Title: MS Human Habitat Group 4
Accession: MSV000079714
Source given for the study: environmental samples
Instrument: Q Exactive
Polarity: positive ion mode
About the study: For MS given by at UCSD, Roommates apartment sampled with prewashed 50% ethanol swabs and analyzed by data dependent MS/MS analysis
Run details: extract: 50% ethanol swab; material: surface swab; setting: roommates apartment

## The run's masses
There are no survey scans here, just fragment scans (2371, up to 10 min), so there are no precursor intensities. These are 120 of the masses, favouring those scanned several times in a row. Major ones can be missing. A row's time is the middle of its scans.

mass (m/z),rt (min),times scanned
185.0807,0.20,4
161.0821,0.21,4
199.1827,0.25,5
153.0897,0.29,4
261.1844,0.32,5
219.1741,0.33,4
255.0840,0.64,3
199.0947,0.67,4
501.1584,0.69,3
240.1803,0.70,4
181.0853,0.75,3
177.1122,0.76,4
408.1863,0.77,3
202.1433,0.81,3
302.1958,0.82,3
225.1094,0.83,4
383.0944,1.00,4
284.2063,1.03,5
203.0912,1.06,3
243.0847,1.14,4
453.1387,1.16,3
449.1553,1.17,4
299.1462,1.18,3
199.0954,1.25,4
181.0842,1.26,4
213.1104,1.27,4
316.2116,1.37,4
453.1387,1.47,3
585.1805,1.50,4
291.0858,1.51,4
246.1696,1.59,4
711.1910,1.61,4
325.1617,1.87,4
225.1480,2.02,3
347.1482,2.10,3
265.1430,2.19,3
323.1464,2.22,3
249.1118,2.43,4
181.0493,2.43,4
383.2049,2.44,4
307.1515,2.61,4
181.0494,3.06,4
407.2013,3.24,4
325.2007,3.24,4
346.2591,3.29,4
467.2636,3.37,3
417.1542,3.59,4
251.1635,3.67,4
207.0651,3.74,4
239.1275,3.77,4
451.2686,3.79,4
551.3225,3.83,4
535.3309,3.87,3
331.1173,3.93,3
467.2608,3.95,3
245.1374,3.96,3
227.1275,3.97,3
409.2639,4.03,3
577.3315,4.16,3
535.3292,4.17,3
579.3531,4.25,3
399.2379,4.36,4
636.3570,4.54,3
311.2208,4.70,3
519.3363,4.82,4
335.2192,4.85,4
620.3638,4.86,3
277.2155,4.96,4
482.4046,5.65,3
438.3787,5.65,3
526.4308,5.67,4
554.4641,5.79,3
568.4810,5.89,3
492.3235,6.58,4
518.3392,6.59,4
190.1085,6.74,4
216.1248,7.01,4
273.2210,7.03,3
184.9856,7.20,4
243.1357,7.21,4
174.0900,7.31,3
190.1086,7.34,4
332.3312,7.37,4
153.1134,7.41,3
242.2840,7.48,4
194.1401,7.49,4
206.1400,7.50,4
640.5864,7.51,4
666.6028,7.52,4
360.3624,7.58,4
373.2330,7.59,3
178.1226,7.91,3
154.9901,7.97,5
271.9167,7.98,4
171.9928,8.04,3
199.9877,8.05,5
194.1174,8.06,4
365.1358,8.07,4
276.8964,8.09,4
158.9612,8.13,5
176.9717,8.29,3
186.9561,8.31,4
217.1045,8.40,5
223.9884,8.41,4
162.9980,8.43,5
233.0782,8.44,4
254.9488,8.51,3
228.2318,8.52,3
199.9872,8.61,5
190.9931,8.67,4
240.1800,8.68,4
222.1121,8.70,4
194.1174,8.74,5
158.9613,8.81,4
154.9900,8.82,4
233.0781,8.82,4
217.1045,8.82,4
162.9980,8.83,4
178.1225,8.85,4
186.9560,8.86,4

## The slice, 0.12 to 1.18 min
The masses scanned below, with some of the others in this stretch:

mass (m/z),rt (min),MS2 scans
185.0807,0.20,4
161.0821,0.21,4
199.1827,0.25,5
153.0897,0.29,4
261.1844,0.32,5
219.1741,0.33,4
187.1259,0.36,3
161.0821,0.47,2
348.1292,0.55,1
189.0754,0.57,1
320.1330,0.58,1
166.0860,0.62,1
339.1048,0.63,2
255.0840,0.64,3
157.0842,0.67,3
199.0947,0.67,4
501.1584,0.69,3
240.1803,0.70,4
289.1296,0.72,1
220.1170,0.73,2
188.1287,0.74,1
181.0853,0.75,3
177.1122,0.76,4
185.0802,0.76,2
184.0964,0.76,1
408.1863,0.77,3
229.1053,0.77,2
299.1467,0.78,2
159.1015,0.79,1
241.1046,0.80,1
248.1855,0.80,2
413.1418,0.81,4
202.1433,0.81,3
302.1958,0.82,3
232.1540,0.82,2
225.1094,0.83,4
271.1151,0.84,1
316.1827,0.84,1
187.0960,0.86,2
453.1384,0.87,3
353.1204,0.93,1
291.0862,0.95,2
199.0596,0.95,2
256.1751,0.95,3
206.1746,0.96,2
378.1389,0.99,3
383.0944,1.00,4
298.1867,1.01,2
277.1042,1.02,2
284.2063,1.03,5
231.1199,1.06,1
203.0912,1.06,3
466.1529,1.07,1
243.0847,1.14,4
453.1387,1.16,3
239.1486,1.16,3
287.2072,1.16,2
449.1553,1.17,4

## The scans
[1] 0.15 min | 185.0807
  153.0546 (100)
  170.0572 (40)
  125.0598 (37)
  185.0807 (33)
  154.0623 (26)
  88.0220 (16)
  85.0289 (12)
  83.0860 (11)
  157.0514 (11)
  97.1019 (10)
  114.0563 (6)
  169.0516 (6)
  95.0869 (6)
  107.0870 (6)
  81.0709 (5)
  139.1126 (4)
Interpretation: C9H13O4+; most likely C9H12O4 as [M+H]+. No structure assigned. Estimated probability 0.98. Class: Phenols.
Peak assignments: 81.0709 C6H9+; 83.0860 C6H11+; 85.0289 C4H5O2+; 97.1019 C7H13+ loss of C2O4; 125.0598 C7H9O2+ loss of C2H4O2; 153.0546 C8H9O3+ loss of CH4O; 154.0623 C8H10O3+•; 170.0572 C8H10O4+•; 185.0807 C9H13O4+ precursor

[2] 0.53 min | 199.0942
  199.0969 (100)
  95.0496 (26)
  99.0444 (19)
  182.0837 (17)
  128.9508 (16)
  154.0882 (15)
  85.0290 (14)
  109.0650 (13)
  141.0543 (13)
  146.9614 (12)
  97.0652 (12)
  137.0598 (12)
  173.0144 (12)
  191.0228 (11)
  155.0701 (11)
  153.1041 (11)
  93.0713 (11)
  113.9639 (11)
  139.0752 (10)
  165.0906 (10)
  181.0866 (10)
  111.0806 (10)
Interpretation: The ion is C10H15O4+. Estimated probability 0.90.
Peak assignments: 85.0290 C4H5O2+; 95.0496 C6H7O+; 97.0652 C6H9O+; 99.0444 C5H7O2+; 109.0650 C7H9O+ loss of C3H6O3; 111.0806 C7H11O+ loss of C3H4O3; 137.0598 C8H9O2+ loss of C2H6O2; 139.0752 C8H11O2+ loss of C2H4O2; 141.0543 C7H9O3+ loss of C3H6O; 155.0701 C8H11O3+ loss of C2H4O; 181.0866 C10H13O3+ loss of H2O; 199.0969 C10H15O4+ precursor

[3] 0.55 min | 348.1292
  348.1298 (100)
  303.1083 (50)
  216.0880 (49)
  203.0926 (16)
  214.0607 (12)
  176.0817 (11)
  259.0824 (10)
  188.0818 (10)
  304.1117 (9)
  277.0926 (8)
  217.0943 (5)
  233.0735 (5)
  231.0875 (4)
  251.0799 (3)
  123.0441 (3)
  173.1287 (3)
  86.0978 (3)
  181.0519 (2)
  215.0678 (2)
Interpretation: Kinetin Riboside, OCC1OC(n2cnc3c(NCc4ccco4)ncnc32)C(O)C1O or a close isomer (C15H17N5O5, [M+H]+). Estimated probability 0.91.
Peak assignments: 123.0441 C7H7O2+; 176.0817 C9H10N3O+; 188.0818 C10H10N3O+; 203.0926 C10H11N4O+; 214.0607 C11H8N3O2+; 216.0880 C10H10N5O+; 231.0875 C11H11N4O2+; 259.0824 C12H11N4O3+ loss of C3H7NO2; 277.0926 C12H13N4O4+ loss of C3H5NO; 303.1083 C14H15N4O4+ loss of CH3NO; 348.1298 C15H18N5O5+ precursor
Structure candidates for C15H17N5O5 [M+H]+, most likely first: Kinetin Riboside, OCC1OC(n2cnc3c(NCc4ccco4)ncnc32)C(O)C1O, p=48%; CC#Cc1nc(N)c2c(C(N)=O)cn(C3OC(CO)C(O)C3O)c2n1, p=6%; none of these, p=46%

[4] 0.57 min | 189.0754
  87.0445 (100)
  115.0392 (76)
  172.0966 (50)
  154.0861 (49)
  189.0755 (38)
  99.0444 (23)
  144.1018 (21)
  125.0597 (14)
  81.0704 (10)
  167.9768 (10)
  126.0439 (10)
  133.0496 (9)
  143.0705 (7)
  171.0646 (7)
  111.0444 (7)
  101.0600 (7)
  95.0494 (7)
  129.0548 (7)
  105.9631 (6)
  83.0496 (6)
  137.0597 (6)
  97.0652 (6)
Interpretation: The ion is C8H13O5+. Estimated probability 0.99.
Peak assignments: 81.0704 C6H9+; 83.0496 C5H7O+; 87.0445 C4H7O2+; 95.0494 C6H7O+ loss of C2H6O4; 97.0652 C6H9O+ loss of C2H4O4; 99.0444 C5H7O2+ loss of C3H6O3; 101.0600 C5H9O2+ loss of C3H4O3; 111.0444 C6H7O2+ loss of C2H6O3; 115.0392 C5H7O3+ loss of C3H6O2; 125.0597 C7H9O2+ loss of CH2O2 + H2O; 129.0548 C6H9O3+ loss of C2H4O2; 133.0496 C5H9O4+ loss of C3H4O; 143.0705 C7H11O3+ loss of CH2O2; 171.0646 C8H11O4+ loss of H2O; 189.0755 C8H13O5+ precursor

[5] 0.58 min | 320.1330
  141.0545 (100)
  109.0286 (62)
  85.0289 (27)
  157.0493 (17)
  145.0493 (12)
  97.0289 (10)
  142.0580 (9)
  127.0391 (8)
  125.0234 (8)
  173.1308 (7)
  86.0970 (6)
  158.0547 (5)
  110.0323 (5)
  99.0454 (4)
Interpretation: C13H22NO8+; most likely C13H18O8 as [M+NH4]+. No structure assigned. Estimated probability 0.99.
Peak assignments: 85.0289 C4H5O2+; 97.0289 C5H5O2+; 109.0286 C6H5O2+; 125.0234 C6H5O3+; 127.0391 C6H7O3+; 141.0545 C7H9O3+; 145.0493 C6H9O4+; 157.0493 C7H9O4+
Structure candidates for C13H18O8 [M+NH4]+, most likely first: Methoxybenzenediol + O-Hex, COc1cc(O)ccc1OC1OC(CO)C(O)C(O)C1O, p=26%; COc1cc(O)cc(OC2OC(CO)C(O)C(O)C2O)c1, p=13%; Tachioside, COc1cc(OC2OC(CO)C(O)C(O)C2O)ccc1O, p=12%; COc1ccc(O)c(OC2OC(CO)C(O)C(O)C2O)c1, p=7%; COc1c(O)cccc1OC1OC(CO)C(O)C(O)C1O, p=6%; none of these, p=36%

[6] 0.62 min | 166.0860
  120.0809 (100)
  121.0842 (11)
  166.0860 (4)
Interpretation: The ion is C9H12NO2+. Estimated probability 1.00.
Peak assignments: 120.0809 C8H10N+ loss of CH2O2; 166.0860 C9H12NO2+ precursor

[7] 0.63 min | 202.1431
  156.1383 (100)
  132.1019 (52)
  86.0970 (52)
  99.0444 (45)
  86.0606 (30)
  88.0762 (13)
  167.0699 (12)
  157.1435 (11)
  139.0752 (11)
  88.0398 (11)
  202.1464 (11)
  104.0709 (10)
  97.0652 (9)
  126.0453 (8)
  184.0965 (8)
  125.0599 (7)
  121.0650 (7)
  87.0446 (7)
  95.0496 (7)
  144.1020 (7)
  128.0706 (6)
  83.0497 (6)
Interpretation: C10H20NO3+; most likely C10H19NO3 as [M+H]+. No structure assigned. Estimated probability 0.97.
Peak assignments: 83.0497 C5H7O+; 86.0606 C4H8NO+; 86.0970 C5H12N+; 87.0446 C4H7O2+; 88.0398 C3H6NO2+; 88.0762 C4H10NO+; 95.0496 C6H7O+; 97.0652 C6H9O+; 99.0444 C5H7O2+; 104.0709 C4H10NO2+ loss of C6H10O; 121.0650 C8H9O+; 125.0599 C7H9O2+; 128.0706 C6H10NO2+ loss of C4H10O; 132.1019 C6H14NO2+ loss of C4H6O; 139.0752 C8H11O2+; 144.1020 C7H14NO2+ loss of C3H6O; 156.1383 C9H18NO+ loss of CH2O2

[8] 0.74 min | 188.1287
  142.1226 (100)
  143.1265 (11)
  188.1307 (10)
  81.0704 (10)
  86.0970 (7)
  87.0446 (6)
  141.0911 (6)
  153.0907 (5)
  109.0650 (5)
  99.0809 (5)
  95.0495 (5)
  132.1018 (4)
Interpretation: The ion is C9H18NO3+. Estimated probability 1.00.
Peak assignments: 81.0704 C6H9+; 86.0970 C5H12N+; 87.0446 C4H7O2+; 95.0495 C6H7O+; 99.0809 C6H11O+ loss of C3H7NO2; 109.0650 C7H9O+; 132.1018 C6H14NO2+ loss of C3H4O; 141.0911 C8H13O2+ loss of CH5NO; 142.1226 C8H16NO+ loss of CH2O2; 153.0907 C9H13O2+ loss of H2O + NH3

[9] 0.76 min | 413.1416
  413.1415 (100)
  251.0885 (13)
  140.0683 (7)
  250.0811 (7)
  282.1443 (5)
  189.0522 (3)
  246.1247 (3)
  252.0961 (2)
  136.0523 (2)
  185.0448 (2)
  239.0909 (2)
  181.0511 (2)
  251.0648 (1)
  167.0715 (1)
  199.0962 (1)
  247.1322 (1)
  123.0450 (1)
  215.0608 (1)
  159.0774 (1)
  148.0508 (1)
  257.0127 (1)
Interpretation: C17H26NaO10+; most likely C17H26O10 as [M+Na]+. No structure assigned. Estimated probability 0.95.
Peak assignments: 123.0450 C7H7O2+; 136.0523 C8H8O2+•; 159.0774 C9H12NaO+; 185.0448 C8H9O5+; 189.0522 C9H10NaO3+; 199.0962 C10H15O4+; 239.0909 C12H15O5+; 246.1247 C15H18O3+•; 247.1322 C15H19O3+; 250.0811 C11H15NaO5+•; 251.0885 C11H16NaO5+; 413.1415 C17H26NaO10+ precursor
Structure candidates for C17H26O10 [M+Na]+, most likely first: COc1cc(CC(O)CO)cc(OC)c1OC1OC(CO)C(O)C(O)C1O, p=48%; none of these, p=52%

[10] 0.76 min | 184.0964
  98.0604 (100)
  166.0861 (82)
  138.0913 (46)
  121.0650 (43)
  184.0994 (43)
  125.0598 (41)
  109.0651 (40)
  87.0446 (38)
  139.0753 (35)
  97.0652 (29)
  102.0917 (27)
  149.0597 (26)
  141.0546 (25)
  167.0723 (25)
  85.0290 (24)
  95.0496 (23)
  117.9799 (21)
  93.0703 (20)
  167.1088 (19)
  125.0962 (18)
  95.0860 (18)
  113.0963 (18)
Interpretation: The ion is C9H14NO3+. Estimated probability 1.00.
Peak assignments: 85.0290 C4H5O2+ loss of C5H9NO; 87.0446 C4H7O2+ loss of C5H7NO; 93.0703 C7H9+ loss of C2H5NO3; 95.0496 C6H7O+ loss of C3H7NO2; 95.0860 C7H11+ loss of C2H3NO3; 97.0652 C6H9O+ loss of C3H5NO2; 98.0604 C5H8NO+ loss of C4H6O2; 102.0917 C5H12NO+ loss of C4H2O2; 109.0651 C7H9O+ loss of C2H5NO2; 113.0963 C7H13O+ loss of C2HNO2; 121.0650 C8H9O+ loss of CH5NO2; 125.0598 C7H9O2+ loss of C2H5NO; 138.0913 C8H12NO+ loss of CH2O2; 139.0753 C8H11O2+ loss of CH3NO; 141.0546 C7H9O3+ loss of C2H5N; 149.0597 C9H9O2+ loss of H2O + NH3; 166.0861 C9H12NO2+ loss of H2O

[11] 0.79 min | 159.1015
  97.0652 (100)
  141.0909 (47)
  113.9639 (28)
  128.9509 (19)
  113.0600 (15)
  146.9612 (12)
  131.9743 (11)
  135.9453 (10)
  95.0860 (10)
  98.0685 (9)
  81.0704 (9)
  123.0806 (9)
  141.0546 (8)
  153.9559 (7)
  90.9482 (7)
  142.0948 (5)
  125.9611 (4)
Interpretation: C8H15O3+; most likely C8H14O3 as [M+H]+. No structure assigned. Estimated probability 0.96.
Peak assignments: 81.0704 C6H9+ loss of C2H6O3; 95.0860 C7H11+ loss of CH2O2 + H2O; 97.0652 C6H9O+ loss of C2H6O2; 113.0600 C6H9O2+ loss of C2H6O; 141.0909 C8H13O2+ loss of H2O

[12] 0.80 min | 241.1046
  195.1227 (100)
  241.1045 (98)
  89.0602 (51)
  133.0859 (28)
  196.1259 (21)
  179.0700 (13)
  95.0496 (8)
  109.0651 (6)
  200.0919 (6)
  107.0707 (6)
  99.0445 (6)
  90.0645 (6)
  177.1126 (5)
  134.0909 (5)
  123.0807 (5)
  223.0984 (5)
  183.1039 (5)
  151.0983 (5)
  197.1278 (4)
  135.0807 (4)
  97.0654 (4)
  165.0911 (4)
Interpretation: Tentative composition C10H18NaO5+.

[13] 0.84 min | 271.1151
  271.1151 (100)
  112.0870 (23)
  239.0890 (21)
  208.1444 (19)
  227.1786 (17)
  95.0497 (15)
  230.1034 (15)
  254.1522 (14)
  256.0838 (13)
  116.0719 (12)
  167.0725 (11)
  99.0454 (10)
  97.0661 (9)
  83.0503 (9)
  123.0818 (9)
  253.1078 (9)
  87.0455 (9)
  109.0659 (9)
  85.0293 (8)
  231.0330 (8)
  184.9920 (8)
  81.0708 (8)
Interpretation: Neutral losses: CH4O to 239.0890. Low-mass fragments fit 112.0870 C5H10N3+, 95.0497 C6H7O+.

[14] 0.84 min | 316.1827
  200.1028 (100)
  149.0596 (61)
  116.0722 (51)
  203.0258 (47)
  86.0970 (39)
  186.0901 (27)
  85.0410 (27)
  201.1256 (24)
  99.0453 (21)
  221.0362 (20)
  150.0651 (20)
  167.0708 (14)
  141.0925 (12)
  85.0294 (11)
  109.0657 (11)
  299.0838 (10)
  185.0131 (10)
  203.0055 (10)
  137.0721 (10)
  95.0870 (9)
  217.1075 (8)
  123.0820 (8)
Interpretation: Low-mass fragments fit 86.0970 C5H12N+.

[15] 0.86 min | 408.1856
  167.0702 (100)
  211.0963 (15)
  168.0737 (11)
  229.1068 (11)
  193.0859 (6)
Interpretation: Appears at about the same time as scan 9, and together they fit one molecule, C17H26O10, as [M+Na]+ there and [M+NH4]+ here. [M+NH4]+ of C17H26O10; a weak lead is COc1cc(CC(O)CO)cc(OC)c1OC1OC(CO)C(O)C(O)C1O or something close to it. Estimated probability 0.53.
Peak assignments: 167.0702 C9H11O3+; 193.0859 C11H13O3+; 211.0963 C11H15O4+; 229.1068 C11H17O5+

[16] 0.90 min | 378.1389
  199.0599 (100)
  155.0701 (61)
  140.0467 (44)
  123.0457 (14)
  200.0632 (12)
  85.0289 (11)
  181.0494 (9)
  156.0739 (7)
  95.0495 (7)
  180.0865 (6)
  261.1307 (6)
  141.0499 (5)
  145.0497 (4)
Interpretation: Glucosyringic acid, COc1cc(C(=O)O)cc(OC)c1OC1OC(CO)C(O)C(O)C1O or a close isomer (C15H20O10, [M+NH4]+). Estimated probability 0.94.
Peak assignments: 85.0289 C4H5O2+; 95.0495 C6H7O+; 140.0467 C7H8O3+•; 145.0497 C6H9O4+; 155.0701 C8H11O3+; 180.0865 C6H14NO5+; 181.0494 C9H9O4+; 199.0599 C9H11O5+
Structure candidates for C15H20O10 [M+NH4]+, most likely first: Glucosyringic acid, COc1cc(C(=O)O)cc(OC)c1OC1OC(CO)C(O)C(O)C1O, p=40%; Benzoic acid + 1O, 2MeO, O-Hex, COc1cc(C(=O)OC2OC(CO)C(O)C(O)C2O)cc(OC)c1O, p=12%; none of these, p=48%

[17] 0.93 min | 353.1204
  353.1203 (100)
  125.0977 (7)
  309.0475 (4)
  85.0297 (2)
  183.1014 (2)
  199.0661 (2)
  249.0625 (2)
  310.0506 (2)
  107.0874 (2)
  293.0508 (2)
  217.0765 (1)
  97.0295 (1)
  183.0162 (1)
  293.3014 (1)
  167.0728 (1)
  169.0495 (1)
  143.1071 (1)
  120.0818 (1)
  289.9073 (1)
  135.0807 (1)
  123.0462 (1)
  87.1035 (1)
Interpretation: Low-mass fragments fit 143.1071 C8H15O2+.

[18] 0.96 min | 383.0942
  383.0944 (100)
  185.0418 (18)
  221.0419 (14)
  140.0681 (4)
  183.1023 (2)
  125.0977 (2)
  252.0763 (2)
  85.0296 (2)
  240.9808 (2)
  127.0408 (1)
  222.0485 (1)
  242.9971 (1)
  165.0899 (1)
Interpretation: Elutes with scan 16, and together they fit one molecule, C15H20O10, as [M+NH4]+ there and [M+Na]+ here. So this ion is probably C15H20NaO10+.
Peak assignments: 183.1023 C10H15O3+; 185.0418 C6H10NaO5+; 221.0419 C9H10NaO5+; 383.0944 C15H20NaO10+ precursor
Structure candidates for C15H20O10 [M+Na]+, most likely first: Glucosyringic acid, COc1cc(C(=O)O)cc(OC)c1OC1OC(CO)C(O)C(O)C1O, p=6%; Benzoic acid + 1O, 2MeO, O-Hex, COc1cc(C(=O)OC2OC(CO)C(O)C(O)C2O)cc(OC)c1O, p=6%; none of these, p=88%

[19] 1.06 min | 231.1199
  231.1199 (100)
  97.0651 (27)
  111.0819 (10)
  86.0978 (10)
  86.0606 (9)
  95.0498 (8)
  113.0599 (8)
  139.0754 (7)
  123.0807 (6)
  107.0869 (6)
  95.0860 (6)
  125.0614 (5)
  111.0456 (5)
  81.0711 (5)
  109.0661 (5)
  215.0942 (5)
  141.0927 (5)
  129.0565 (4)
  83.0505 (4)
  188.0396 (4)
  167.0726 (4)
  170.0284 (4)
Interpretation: Low-mass fragments fit 95.0860 C7H11+.

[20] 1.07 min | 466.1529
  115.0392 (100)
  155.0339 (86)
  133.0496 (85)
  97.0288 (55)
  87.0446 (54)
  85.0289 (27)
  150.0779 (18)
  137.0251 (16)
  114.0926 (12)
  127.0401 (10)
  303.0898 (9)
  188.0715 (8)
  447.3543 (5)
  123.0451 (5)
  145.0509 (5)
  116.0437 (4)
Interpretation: C18H28NO13+; most likely C18H24O13 as [M+NH4]+. No structure assigned. Estimated probability 1.00.
Peak assignments: 85.0289 C4H5O2+; 87.0446 C4H7O2+; 97.0288 C5H5O2+; 115.0392 C5H7O3+; 123.0451 C7H7O2+; 133.0496 C5H9O4+; 155.0339 C7H7O4+; 188.0715 C11H10NO2+
Structure candidates for C18H24O13 [M+NH4]+, most likely first: O=C(OC1OC(COC2OCC(O)(CO)C2O)C(O)C(O)C1O)c1ccc(O)c(O)c1, p=13%; O=C(O)c1ccc(O)c(OC2OC(COC3OCC(O)(CO)C3O)C(O)C(O)C2O)c1 (in silico), p=4%; O=C(O)c1ccc(OC2OC(COC3OCC(O)(CO)C3O)C(O)C(O)C2O)c(O)c1 (in silico), p=4%; none of these, p=79%

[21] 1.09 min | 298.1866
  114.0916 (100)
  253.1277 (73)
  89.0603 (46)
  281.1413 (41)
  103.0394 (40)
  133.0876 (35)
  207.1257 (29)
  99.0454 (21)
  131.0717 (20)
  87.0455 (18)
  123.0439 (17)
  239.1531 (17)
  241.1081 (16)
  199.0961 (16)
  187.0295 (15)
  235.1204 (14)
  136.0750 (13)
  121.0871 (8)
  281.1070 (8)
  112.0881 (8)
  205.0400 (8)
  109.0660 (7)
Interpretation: Tentative composition C12H28NO7+. A better scan would help confirm this. Estimated probability 0.77.
Peak assignments: 89.0603 C4H9O2+; 103.0394 C4H7O3+; 123.0439 C7H7O2+; 199.0961 C10H15O4+; 207.1257 C12H17NO2+•; 253.1277 C10H21O7+ loss of C2H7N

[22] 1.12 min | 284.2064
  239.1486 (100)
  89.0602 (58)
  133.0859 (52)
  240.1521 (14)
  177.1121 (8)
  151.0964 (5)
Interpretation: Tentatively 3,6,9,12,15-Pentaoxaheptadecan-1-ol, CCOCCOCCOCCOCCOCCO (C12H26O6, [M+NH4]+). Estimated probability 0.55.
Peak assignments: 89.0602 C4H9O2+; 133.0859 C6H13O3+; 151.0964 C6H15O4+; 239.1486 C10H23O6+ loss of C2H7N
Structure candidates for C12H26O6 [M+NH4]+, most likely first: 3,6,9,12,15-Pentaoxaheptadecan-1-ol, CCOCCOCCOCCOCCOCCO, p=55%; none of these, p=45%

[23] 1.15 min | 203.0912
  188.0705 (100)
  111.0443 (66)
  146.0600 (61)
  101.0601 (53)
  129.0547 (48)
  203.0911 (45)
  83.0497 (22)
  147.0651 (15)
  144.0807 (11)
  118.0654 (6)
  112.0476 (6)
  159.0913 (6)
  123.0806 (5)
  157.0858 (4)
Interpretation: Tentative composition C9H15O5+. Estimated probability 0.62.
Peak assignments: 83.0497 C5H7O+; 101.0601 C5H9O2+; 111.0443 C6H7O2+ loss of C3H8O3; 129.0547 C6H9O3+ loss of C3H6O2; 157.0858 C8H13O3+ loss of CH2O2; 203.0911 C9H15O5+ precursor

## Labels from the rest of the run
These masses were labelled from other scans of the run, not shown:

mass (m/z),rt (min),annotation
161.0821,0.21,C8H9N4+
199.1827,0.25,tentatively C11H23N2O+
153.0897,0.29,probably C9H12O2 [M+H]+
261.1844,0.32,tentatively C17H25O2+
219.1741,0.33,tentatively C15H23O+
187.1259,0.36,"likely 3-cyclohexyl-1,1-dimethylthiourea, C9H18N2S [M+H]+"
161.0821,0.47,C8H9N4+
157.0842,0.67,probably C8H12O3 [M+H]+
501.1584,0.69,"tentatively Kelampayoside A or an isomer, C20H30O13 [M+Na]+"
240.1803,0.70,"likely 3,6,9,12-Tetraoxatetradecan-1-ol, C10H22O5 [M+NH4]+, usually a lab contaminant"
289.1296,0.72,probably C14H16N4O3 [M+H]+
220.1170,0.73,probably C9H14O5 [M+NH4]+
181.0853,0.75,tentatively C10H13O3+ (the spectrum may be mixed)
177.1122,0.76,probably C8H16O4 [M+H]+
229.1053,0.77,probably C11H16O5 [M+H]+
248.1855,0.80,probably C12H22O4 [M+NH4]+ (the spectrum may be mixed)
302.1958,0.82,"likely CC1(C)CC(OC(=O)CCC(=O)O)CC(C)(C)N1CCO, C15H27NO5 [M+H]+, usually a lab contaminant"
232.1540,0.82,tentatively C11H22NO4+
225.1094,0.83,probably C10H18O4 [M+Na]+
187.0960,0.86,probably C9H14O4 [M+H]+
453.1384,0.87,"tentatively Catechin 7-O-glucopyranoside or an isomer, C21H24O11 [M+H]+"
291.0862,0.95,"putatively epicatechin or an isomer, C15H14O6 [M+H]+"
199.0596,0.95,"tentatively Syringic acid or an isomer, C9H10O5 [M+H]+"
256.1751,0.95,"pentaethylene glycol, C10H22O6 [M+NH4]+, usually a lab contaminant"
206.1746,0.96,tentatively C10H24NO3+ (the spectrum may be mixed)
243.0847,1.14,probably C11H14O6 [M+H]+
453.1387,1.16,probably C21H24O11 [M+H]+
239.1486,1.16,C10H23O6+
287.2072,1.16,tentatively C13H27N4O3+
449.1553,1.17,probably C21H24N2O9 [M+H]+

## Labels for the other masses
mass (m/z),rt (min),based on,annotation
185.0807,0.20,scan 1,probably C9H12O4 [M+H]+
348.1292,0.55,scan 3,"Kinetin Riboside or an isomer, C15H17N5O5 [M+H]+"
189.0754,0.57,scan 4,C8H13O5+
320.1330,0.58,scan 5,probably C13H18O8 [M+NH4]+
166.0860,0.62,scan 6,C9H12NO2+
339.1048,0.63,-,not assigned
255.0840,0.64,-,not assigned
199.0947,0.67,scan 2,C10H15O4+
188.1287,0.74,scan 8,C9H18NO3+
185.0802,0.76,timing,probably [M+H-H2O]+ of the molecule that gives 220.1170 (C9H14O5)
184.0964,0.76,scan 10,C9H14NO3+
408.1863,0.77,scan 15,"tentatively COc1cc(CC(O)CO)cc(OC)c1OC1OC(CO)C(O)C(O)C1O or an isomer, C17H26O10 [M+NH4]+"
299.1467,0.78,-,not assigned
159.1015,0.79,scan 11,probably C8H14O3 [M+H]+
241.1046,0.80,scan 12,tentatively C10H18NaO5+
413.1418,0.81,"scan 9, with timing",probably [M+Na]+ of the molecule that gives 408.1863 (tentatively COc1cc(CC(O)CO)cc(OC)c1OC1OC(CO)C(O)C(O)C1O or an isomer)
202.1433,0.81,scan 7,probably C10H19NO3 [M+H]+
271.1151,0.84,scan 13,not assigned
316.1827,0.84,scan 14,not assigned
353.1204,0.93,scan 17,not assigned
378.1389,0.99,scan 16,"Glucosyringic acid or an isomer, C15H20O10 [M+NH4]+"
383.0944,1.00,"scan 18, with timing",probably [M+Na]+ of the molecule that gives 378.1389 (Glucosyringic acid or an isomer)
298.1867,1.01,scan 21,tentatively C12H28NO7+
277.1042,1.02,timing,"probably [M+K]+ of the molecule that gives 256.1751 (pentaethylene glycol), usually a lab contaminant"
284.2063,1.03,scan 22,"tentatively 3,6,9,12,15-Pentaoxaheptadecan-1-ol, C12H26O6 [M+NH4]+, usually a lab contaminant"
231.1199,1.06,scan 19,not assigned
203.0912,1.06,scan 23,tentatively C9H15O5+
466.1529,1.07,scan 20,probably C18H24O13 [M+NH4]+

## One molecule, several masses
- At 0.73 min, 2 masses probably come from one molecule, C9H14O5: 220.1170 [M+NH4]+ and 185.0802 [M+H-H2O]+.
- At 0.77 min, 2 masses probably come from one molecule, tentatively COc1cc(CC(O)CO)cc(OC)c1OC1OC(CO)C(O)C(O)C1O or an isomer (C17H26O10): 408.1863 [M+NH4]+ and 413.1418 [M+Na]+.
- At 0.95 min, 2 masses probably come from one molecule, pentaethylene glycol (C10H22O6), usually a lab contaminant: 256.1751 [M+NH4]+ and 277.1042 [M+K]+.
- At 0.99 min, 2 masses probably come from one molecule, Glucosyringic acid or an isomer (C15H20O10): 378.1389 [M+NH4]+ and 383.0944 [M+Na]+.